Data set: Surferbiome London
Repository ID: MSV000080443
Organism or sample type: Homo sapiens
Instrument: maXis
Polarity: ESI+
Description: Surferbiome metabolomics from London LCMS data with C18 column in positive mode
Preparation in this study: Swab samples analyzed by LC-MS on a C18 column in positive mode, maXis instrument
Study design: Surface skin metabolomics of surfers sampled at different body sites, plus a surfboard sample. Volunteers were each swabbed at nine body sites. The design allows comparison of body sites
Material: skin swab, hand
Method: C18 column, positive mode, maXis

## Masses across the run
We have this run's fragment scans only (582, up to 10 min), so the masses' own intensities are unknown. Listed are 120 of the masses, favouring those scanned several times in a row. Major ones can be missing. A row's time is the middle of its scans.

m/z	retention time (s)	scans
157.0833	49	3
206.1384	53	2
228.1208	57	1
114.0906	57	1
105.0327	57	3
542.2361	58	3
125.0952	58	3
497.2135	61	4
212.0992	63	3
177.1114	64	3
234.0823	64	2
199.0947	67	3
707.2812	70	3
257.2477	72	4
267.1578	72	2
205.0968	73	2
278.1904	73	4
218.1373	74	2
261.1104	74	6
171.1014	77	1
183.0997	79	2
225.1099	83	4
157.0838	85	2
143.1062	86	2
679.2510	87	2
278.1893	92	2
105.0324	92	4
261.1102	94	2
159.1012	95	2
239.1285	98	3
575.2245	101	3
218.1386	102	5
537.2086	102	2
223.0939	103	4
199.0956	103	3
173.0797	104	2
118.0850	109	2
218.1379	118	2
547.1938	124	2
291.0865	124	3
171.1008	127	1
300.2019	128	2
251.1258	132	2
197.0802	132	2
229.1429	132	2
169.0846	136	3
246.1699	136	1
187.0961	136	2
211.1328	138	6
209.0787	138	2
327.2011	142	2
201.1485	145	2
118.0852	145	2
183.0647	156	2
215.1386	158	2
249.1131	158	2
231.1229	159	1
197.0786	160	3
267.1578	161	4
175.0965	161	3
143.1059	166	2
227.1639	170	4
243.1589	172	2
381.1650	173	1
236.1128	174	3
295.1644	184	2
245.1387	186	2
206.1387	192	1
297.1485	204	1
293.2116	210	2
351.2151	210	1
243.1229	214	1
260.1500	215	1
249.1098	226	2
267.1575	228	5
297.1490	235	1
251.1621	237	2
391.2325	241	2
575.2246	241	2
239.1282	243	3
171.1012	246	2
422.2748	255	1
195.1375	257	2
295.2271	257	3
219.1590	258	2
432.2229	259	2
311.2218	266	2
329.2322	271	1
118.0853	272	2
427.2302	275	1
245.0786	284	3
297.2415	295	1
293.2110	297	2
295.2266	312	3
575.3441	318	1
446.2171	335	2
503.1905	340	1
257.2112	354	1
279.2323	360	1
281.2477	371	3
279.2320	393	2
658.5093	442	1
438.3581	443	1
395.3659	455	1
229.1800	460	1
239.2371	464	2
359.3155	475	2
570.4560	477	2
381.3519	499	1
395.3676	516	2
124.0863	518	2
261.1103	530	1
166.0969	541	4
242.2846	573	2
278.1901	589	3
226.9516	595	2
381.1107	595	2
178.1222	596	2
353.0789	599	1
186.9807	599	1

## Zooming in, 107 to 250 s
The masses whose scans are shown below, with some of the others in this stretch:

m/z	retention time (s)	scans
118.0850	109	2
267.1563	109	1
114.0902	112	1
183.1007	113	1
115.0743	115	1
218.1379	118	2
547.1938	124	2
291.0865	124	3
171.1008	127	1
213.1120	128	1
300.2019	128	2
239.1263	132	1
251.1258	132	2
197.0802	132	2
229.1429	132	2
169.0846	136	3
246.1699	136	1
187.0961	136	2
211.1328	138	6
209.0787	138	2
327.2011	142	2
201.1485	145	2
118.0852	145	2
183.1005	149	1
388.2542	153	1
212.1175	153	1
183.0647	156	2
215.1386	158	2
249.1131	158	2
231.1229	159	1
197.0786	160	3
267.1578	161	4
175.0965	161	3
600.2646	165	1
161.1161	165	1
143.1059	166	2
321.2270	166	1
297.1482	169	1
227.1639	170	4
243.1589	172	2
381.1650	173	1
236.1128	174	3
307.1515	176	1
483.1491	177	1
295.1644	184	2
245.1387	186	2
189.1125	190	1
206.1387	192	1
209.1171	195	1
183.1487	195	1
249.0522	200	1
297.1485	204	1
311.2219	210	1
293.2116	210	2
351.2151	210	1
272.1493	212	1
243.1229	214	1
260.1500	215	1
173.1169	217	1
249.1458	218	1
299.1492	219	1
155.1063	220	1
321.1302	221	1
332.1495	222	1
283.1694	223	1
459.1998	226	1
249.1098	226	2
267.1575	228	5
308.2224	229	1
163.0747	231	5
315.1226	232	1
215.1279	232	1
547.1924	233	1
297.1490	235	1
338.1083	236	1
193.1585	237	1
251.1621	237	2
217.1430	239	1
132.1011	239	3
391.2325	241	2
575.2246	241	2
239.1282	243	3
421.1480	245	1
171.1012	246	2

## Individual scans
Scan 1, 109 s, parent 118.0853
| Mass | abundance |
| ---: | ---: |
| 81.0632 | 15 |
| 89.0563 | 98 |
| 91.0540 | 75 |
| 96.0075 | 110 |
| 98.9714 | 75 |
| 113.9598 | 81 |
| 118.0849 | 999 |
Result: No confident formula. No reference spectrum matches.

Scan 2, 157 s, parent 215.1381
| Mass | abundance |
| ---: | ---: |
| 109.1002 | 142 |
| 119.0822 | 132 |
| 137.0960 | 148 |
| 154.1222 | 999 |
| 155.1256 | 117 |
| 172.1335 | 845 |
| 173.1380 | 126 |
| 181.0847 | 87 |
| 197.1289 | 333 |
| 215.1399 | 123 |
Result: C10H19N2O3+; most likely C10H18N2O3 as [M+H]+. No structure assigned. Estimated probability 0.94.
Peaks:
- 109.1002 = C8H13+
- 137.0960 = C9H13O+
- 154.1222 = C9H16NO+
- 172.1335 = C9H18NO2+
- 197.1289 = C10H17N2O2+
- 215.1399 = C10H19N2O3+ precursor
Ranked candidates for C10H18N2O3 [M+H]+:
- Dethiobiotin, CC1NC(=O)NC1CCCCCC(=O)O, p=0.37
- 2-[1-[(carbamoylamino)methyl]cyclohexyl]acetic acid, NC(=O)NCC1(CC(=O)O)CCCCC1, p=0.16
- something else, p=0.47

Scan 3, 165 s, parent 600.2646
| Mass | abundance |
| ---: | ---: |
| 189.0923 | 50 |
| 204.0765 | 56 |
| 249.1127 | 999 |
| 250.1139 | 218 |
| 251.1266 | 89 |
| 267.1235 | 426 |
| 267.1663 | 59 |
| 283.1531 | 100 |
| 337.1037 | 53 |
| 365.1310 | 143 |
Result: The ion is C28H42NO13+. Estimated probability 1.00. Class: Lignan glycosides.
Peaks:
- 249.1127 = C17H15NO+•
- 251.1266 = C14H19O4+
- 267.1235 = C17H17NO2+•
- 283.1531 = C15H23O5+
- 365.1310 = C14H23NO10+•

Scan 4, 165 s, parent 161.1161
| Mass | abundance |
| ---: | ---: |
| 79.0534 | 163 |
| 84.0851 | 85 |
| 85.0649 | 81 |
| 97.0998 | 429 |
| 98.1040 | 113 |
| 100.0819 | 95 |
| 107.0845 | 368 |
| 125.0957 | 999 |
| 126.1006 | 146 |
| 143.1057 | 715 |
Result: C8H17O3+; most likely C8H16O3 as [M+H]+. No structure assigned. Estimated probability 0.95.
Peaks:
- 79.0534 = C6H7+
- 85.0649 = C5H9O+
- 97.0998 = C7H13+
- 107.0845 = C8H11+
- 125.0957 = C8H13O+
- 143.1057 = C8H15O2+
Ranked candidates for C8H16O3 [M+H]+:
- 3-Hydroxyoctanoic acid, CCCCCC(O)CC(=O)O, p=0.26
- 8-Hydroxyoctanoic acid, O=C(O)CCCCCCCO, p=0.18
- 7-Hydroxyoctanoic acid, CC(O)CCCCCC(=O)O, p=0.10
- something else, p=0.46

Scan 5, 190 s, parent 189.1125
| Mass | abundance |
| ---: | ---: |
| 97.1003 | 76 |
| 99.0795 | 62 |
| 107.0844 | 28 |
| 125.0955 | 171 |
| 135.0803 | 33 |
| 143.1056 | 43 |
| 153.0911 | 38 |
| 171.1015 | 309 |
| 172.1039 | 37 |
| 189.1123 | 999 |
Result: Level 2: Azelaic acid | C9H16O4 | [M+H]+ | O=C(O)CCCCCCCC(=O)O. (Fatty Acyls).
Peaks:
- 97.1003 = C7H13+
- 107.0844 = C8H11+
- 125.0955 = C8H13O+
- 135.0803 = C9H11O+
- 143.1056 = C8H15O2+
- 153.0911 = C9H13O2+
- 171.1015 = C9H15O3+
- 189.1123 = C9H17O4+ precursor

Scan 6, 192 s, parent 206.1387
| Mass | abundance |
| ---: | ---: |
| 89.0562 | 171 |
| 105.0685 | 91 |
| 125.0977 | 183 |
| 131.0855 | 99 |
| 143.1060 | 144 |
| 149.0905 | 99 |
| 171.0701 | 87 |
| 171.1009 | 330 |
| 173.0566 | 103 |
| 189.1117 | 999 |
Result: Elutes with scan 5, and together they fit one molecule, C9H16O4, as [M+H]+ there and [M+NH4]+ here. That would make the ion C9H20NO4+.
Peaks:
- 105.0685 = C8H9+
- 143.1060 = C8H15O2+
- 171.1009 = C9H15O3+
- 189.1117 = C9H17O4+

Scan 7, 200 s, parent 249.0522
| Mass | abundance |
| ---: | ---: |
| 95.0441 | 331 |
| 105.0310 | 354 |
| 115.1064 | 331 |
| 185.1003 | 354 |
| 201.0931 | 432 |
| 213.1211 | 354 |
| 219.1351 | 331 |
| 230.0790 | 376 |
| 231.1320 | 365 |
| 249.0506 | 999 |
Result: Best ion formula, uncertain: C11H14KO4+. Another ion of the same compound would help confirm this. Much of the strong signal is not assigned to this ion.

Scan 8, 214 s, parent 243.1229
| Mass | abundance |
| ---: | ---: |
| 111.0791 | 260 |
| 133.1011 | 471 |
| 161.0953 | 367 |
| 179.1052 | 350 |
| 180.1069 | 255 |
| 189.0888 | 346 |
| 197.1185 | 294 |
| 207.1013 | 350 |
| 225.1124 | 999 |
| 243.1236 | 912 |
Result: Precursor loses 2 H2O to 207.1013, CH2O2 + H2O to 179.1052, C5H8O4 to 111.0791. Ranked ion formulas (unconfirmed): C12H19O5+, score 0.90; C13H15N4O+, score 0.09. Top candidate: [M+H]+ of C12H18O5. If C12H19O5+: assigned ions: 225.1124 C12H17O4+, 207.1013 C12H15O3+, 179.1052 C11H15O2+, 161.0953 C11H13O+, 133.1011 C10H13+, 111.0791 C7H11O+. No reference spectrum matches.

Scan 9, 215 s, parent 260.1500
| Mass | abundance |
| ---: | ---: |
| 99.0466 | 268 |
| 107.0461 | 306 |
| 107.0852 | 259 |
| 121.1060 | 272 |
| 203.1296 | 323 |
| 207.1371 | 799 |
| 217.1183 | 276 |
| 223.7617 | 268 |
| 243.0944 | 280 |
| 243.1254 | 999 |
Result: Best ion formula, uncertain: C12H22NO5+. This scan alone may not settle the call. Much of the strong signal is not assigned to this ion.

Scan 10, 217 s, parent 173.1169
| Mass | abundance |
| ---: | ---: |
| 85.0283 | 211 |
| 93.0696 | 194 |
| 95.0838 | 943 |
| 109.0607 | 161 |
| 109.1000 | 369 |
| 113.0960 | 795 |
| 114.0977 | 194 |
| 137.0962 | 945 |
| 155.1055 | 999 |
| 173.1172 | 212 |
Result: C9H17O3+; most likely C9H16O3 as [M+H]+. No structure assigned. Estimated probability 0.89.
Peaks:
- 85.0283 = C4H5O2+
- 93.0696 = C7H9+
- 109.1000 = C8H13+
- 113.0960 = C7H13O+
- 137.0962 = C9H13O+
- 155.1055 = C9H15O2+
- 173.1172 = C9H17O3+ precursor

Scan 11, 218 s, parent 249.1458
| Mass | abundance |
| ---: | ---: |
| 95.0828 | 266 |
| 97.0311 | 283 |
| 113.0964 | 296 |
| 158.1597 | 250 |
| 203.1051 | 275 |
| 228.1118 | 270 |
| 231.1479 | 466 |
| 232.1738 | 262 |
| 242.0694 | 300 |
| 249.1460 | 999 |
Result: Best ion formula, uncertain: C13H22NaO3+.

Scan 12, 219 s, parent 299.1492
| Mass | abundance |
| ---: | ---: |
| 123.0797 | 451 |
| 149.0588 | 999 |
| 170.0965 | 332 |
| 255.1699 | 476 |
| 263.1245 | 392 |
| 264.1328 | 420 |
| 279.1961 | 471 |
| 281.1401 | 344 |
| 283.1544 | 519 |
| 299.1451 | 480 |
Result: Best ion formula, uncertain: C15H23O6+. Another ion of the same compound would help confirm this. Much of the strong signal is not assigned to this ion.

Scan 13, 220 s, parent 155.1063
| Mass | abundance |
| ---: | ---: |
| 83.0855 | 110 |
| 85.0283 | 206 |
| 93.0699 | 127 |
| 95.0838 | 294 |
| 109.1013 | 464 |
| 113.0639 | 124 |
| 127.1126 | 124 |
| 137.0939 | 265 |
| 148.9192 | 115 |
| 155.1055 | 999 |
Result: Appears at about the same time as scan 10, and together they fit one molecule, C9H16O3, as [M+H]+ there and [M+H-H2O]+ here. That would make the ion C9H15O2+.

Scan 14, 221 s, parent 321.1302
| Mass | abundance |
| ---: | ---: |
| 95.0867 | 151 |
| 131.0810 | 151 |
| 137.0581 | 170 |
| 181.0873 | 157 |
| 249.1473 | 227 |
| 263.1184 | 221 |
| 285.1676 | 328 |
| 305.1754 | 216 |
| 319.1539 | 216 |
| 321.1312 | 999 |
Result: Best ion formula, uncertain: C15H22NaO6+. This scan alone may not settle the call.

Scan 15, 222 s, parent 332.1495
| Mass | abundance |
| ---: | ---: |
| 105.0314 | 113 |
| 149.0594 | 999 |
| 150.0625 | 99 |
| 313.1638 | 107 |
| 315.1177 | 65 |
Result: Best ion formula, uncertain: C18H22NO5+. This scan alone may not settle the call. Estimated probability 0.82.
Peaks:
- 149.0594 = C9H9O2+

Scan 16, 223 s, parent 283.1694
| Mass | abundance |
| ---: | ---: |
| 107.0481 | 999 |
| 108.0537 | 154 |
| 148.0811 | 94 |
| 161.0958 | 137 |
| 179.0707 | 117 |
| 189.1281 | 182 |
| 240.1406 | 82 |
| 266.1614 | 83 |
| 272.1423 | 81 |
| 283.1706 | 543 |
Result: Ranked ion formulas (unconfirmed): C19H23O2+, score 0.30. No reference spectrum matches.

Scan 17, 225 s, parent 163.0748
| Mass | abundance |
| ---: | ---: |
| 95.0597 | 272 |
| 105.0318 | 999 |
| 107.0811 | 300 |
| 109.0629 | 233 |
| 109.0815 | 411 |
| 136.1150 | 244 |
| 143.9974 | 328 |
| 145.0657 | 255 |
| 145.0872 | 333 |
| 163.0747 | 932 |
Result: The ion is C10H11O2+. This scan alone may not settle the call. Much of the strong signal is not assigned to this ion.

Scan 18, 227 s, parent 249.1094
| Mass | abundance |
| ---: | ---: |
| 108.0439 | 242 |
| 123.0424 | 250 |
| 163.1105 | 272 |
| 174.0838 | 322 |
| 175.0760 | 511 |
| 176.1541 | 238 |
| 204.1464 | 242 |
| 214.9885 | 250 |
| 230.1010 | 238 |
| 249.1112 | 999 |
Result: No confident formula. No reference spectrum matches.

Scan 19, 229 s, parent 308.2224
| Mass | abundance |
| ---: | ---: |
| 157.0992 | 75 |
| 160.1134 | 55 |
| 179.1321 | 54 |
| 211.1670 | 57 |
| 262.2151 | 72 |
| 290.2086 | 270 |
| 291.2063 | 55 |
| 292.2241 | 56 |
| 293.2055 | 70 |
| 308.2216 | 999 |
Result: C18H30NO3+; most likely C18H29NO3 as [M+H]+. No structure assigned.

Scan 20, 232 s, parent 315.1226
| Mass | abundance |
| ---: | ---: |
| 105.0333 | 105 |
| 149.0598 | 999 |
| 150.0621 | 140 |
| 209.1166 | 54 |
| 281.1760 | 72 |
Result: C18H19O5+; most likely C18H18O5 as [M+H]+. No structure assigned. This scan alone may not settle the call. Estimated probability 0.83.
Peaks:
- 105.0333 = C7H5O+
- 149.0598 = C9H9O2+
Ranked candidates for C18H18O5 [M+H]+:
- Diethylene glycol dibenzoate, O=C(OCCOCCOC(=O)c1ccccc1)c1ccccc1, p=0.17
- something else, p=0.83

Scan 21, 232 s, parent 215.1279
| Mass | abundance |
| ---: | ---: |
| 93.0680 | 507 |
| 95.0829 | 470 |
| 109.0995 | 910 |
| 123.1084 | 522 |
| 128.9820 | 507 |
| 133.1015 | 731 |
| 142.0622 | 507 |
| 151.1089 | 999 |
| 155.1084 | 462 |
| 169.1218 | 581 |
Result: Precursor loses CH2O2 to 169.1218. No confident formula. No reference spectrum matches.

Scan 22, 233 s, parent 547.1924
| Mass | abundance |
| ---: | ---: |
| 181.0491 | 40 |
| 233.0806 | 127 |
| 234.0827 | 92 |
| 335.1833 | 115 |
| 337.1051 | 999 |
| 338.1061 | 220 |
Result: Ranked ion formulas (unconfirmed): C26H31N2O11+, score 0.10. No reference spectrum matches.

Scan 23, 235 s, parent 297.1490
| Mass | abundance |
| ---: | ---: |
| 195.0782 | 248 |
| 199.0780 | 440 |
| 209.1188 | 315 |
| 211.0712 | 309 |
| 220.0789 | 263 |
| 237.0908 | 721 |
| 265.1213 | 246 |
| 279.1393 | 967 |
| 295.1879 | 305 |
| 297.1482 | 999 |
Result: Best ion formula, uncertain: C19H21O3+. Much of the strong signal is not assigned to this ion.

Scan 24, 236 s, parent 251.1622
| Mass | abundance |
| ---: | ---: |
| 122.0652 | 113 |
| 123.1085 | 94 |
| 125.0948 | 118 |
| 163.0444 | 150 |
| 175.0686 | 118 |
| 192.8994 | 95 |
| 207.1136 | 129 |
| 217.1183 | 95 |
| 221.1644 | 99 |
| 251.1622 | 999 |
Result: No confident formula. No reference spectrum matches.

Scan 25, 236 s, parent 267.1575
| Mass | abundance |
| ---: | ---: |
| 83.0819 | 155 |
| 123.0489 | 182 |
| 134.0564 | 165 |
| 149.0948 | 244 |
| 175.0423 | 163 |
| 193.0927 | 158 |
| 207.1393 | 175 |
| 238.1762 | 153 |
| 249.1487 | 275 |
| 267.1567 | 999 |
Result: Best ion formula, uncertain: C15H23O4+. This scan alone may not settle the call. Much of the strong signal is not assigned to this ion.

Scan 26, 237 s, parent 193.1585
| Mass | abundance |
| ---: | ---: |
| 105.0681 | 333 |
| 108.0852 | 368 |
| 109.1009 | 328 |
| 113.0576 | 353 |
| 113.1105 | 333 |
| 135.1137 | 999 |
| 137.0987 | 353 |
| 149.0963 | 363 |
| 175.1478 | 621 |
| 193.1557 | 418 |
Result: Best ion formula, uncertain: C13H21O+. Much of the strong signal is not assigned to this ion.

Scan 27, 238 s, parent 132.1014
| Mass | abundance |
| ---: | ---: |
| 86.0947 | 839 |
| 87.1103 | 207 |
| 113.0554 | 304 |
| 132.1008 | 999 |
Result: Best ion formula, uncertain: C6H14NO2+.

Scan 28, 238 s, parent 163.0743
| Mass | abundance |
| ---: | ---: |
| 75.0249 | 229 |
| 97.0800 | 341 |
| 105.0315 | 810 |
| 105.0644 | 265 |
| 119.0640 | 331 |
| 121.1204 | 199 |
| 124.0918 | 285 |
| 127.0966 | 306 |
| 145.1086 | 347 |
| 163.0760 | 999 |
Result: Precursor loses HCl to 127.0966. Fragments with one fitting formula: 127.0966 C5H11N4+. No confident formula. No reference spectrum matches.

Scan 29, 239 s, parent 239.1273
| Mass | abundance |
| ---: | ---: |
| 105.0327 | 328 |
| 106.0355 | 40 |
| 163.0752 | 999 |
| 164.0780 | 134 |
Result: C13H19O4+; most likely C13H18O4 as [M+H]+. No structure assigned. Estimated probability 0.93. Class: Benzene and substituted derivatives. This scan alone may not settle the call.
Peaks:
- 105.0327 = C7H5O+
- 163.0752 = C10H11O2+
Ranked candidates for C13H18O4 [M+H]+:
- 1-(2-hydroxypropoxy)propan-2-yl benzoate, CC(O)COCC(C)OC(=O)c1ccccc1, p=0.17
- 1-(1-hydroxypropan-2-yloxy)propan-2-yl benzoate, CC(CO)OCC(C)OC(=O)c1ccccc1, p=0.08
- 2-(2-hydroxypropoxy)propyl benzoate, CC(O)COC(C)COC(=O)c1ccccc1, p=0.08
- 3-(3-hydroxypropoxy)propyl benzoate, O=C(OCCCOCCCO)c1ccccc1, p=0.05
- 2-(1-hydroxypropan-2-yloxy)propyl benzoate, CC(CO)OC(C)COC(=O)c1ccccc1, p=0.04
- something else, p=0.58

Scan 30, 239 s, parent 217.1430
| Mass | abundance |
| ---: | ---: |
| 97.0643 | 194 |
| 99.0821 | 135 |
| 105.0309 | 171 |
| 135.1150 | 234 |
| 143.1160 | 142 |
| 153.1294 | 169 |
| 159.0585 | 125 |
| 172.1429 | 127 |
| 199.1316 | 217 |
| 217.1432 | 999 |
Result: Best ion formula, uncertain: C11H21O4+. Much of the strong signal is not assigned to this ion.

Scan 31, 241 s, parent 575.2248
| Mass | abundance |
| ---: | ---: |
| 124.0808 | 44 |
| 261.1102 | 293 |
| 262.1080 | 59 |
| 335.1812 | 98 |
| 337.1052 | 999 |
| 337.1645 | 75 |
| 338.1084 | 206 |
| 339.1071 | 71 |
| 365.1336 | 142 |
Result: Best ion formula, uncertain: C31H36NaO9+. Estimated probability 0.60.
Peaks:
- 335.1812 = C17H28NaO5+
- 337.1645 = C18H25O6+
- 339.1071 = C16H19O8+
- 365.1336 = C20H22NaO5+

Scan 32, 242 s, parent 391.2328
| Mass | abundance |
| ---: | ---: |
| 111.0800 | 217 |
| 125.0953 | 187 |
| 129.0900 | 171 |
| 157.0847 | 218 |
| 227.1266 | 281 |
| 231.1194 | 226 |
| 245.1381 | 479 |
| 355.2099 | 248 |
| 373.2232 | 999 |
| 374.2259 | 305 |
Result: The ion is C19H35O8+. Estimated probability 0.99. Class: Fatty Acyls.
Peaks:
- 111.0800 = C7H11O+
- 125.0953 = C8H13O+
- 129.0900 = C7H13O2+
- 157.0847 = C8H13O3+
- 227.1266 = C12H19O4+
- 245.1381 = C12H21O5+
- 355.2099 = C19H31O6+

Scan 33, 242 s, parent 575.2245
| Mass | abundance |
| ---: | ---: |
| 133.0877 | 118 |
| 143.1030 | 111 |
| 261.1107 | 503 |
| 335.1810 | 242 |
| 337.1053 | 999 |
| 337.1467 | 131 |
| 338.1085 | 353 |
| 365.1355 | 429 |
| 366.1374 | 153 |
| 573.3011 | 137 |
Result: C31H36NaO9+; most likely C31H36O9 as [M+Na]+. No structure assigned. This scan alone may not settle the call. Estimated probability 0.73.
Peaks:
- 261.1107 = C15H17O4+
- 335.1810 = C17H28NaO5+

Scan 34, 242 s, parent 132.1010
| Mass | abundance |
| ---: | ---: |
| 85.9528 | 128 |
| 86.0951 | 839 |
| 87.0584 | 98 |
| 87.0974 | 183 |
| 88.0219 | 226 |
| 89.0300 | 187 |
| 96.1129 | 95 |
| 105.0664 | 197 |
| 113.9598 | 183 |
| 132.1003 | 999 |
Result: Precursor loses CH2O2 to 86.0951. Fragments with one fitting formula: 86.0951 C5H12N+. No confident formula. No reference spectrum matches.

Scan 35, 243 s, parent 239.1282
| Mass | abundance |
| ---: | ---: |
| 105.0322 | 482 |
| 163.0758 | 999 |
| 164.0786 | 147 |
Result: The ion is C13H19O4+. This scan alone may not settle the call.

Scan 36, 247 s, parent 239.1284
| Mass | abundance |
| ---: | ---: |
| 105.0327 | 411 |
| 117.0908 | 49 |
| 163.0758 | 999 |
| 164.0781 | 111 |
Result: The ion is C13H19O4+. This scan alone may not settle the call.

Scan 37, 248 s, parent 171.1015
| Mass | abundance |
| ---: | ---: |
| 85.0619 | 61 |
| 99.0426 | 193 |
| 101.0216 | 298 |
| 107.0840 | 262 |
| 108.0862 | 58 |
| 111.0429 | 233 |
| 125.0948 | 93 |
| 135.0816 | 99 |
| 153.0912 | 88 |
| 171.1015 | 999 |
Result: The ion is C9H15O3+. This scan alone may not settle the call.

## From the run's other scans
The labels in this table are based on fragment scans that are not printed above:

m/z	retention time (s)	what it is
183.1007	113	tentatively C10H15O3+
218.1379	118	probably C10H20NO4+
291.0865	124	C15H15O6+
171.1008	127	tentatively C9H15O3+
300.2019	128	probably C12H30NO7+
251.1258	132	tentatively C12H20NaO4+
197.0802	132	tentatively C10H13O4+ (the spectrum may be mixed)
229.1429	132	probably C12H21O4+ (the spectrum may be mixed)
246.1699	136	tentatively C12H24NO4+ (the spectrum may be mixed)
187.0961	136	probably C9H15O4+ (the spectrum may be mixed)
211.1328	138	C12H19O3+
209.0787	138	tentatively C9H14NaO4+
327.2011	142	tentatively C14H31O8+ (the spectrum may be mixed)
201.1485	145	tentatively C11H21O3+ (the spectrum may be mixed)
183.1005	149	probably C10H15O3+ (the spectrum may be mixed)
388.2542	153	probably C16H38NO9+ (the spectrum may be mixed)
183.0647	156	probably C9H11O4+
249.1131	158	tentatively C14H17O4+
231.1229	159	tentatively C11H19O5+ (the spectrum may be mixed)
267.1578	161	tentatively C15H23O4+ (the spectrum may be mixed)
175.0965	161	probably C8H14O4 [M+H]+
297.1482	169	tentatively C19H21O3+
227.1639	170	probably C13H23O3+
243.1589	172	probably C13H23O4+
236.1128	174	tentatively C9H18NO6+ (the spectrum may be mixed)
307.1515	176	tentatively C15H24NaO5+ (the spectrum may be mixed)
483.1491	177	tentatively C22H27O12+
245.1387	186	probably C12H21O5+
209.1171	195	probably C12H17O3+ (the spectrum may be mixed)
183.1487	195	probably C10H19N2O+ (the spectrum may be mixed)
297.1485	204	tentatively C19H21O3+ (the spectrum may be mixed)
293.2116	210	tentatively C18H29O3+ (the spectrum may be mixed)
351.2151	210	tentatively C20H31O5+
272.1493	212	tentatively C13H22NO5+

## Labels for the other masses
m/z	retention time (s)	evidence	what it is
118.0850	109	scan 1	unknown
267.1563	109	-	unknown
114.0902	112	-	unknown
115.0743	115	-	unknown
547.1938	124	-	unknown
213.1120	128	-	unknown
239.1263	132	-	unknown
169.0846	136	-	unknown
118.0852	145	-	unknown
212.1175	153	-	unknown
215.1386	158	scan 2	probably C10H18N2O3 [M+H]+
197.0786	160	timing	probably [M+Na]+ of the molecule that gives 175.0965 (C8H14O4)
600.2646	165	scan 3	C28H42NO13+
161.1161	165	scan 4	probably C8H16O3 [M+H]+
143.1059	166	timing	probably [M+H-H2O]+ of the molecule that gives 161.1161 (C8H16O3)
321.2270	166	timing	probably [2M+H]+ of the molecule that gives 161.1161 (C8H16O3)
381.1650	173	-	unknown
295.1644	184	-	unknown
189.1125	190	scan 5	putatively Azelaic acid, C9H16O4 [M+H]+
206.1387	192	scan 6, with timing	probably [M+NH4]+ of the molecule that gives 189.1125 (putatively Azelaic acid)
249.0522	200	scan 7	tentatively C11H14KO4+ (the spectrum may be mixed)
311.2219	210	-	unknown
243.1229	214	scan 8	unknown
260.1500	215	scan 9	tentatively C12H22NO5+ (the spectrum may be mixed)
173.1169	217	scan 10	probably C9H16O3 [M+H]+
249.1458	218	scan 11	tentatively C13H22NaO3+
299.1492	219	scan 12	tentatively C15H23O6+ (the spectrum may be mixed)
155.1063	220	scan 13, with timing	probably [M+H-H2O]+ of the molecule that gives 173.1169 (C9H16O3)
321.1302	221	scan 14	tentatively C15H22NaO6+
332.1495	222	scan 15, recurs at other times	tentatively C18H22NO5+ (perhaps background, or a peak's tail)
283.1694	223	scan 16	unknown
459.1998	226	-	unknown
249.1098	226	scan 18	unknown
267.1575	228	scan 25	tentatively C15H23O4+ (the spectrum may be mixed)
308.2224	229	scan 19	probably C18H29NO3 [M+H]+
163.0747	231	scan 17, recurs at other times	probably C10H11O2+ (the spectrum may be mixed) (perhaps background, or a peak's tail)
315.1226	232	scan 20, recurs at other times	probably C18H18O5 [M+H]+ (perhaps background, or a peak's tail)
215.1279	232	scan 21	unknown
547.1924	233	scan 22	unknown
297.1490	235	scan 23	tentatively C19H21O3+ (the spectrum may be mixed)
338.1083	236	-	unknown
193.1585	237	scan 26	tentatively C13H21O+ (the spectrum may be mixed)
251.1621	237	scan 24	unknown
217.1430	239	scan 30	tentatively C11H21O4+ (the spectrum may be mixed)
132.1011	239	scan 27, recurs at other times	tentatively C6H14NO2+ (perhaps background, or a peak's tail)
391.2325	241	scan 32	C19H35O8+
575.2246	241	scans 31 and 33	probably C31H36O9 [M+Na]+
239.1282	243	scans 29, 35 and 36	probably C13H18O4 [M+H]+
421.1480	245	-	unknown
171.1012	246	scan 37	probably C9H15O3+

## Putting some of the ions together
- At 161 s, 2 masses probably come from one molecule, C8H14O4: 175.0965 [M+H]+ and 197.0786 [M+Na]+.
- At 165 s, 3 masses probably come from one molecule, C8H16O3: 161.1161 [M+H]+, 143.1059 [M+H-H2O]+ and 321.2270 [2M+H]+.
- At 190 s, 2 masses probably come from one molecule, putatively Azelaic acid (C9H16O4): 189.1125 [M+H]+ and 206.1387 [M+NH4]+.
- At 217 s, 2 masses probably come from one molecule, C9H16O3: 173.1169 [M+H]+ and 155.1063 [M+H-H2O]+.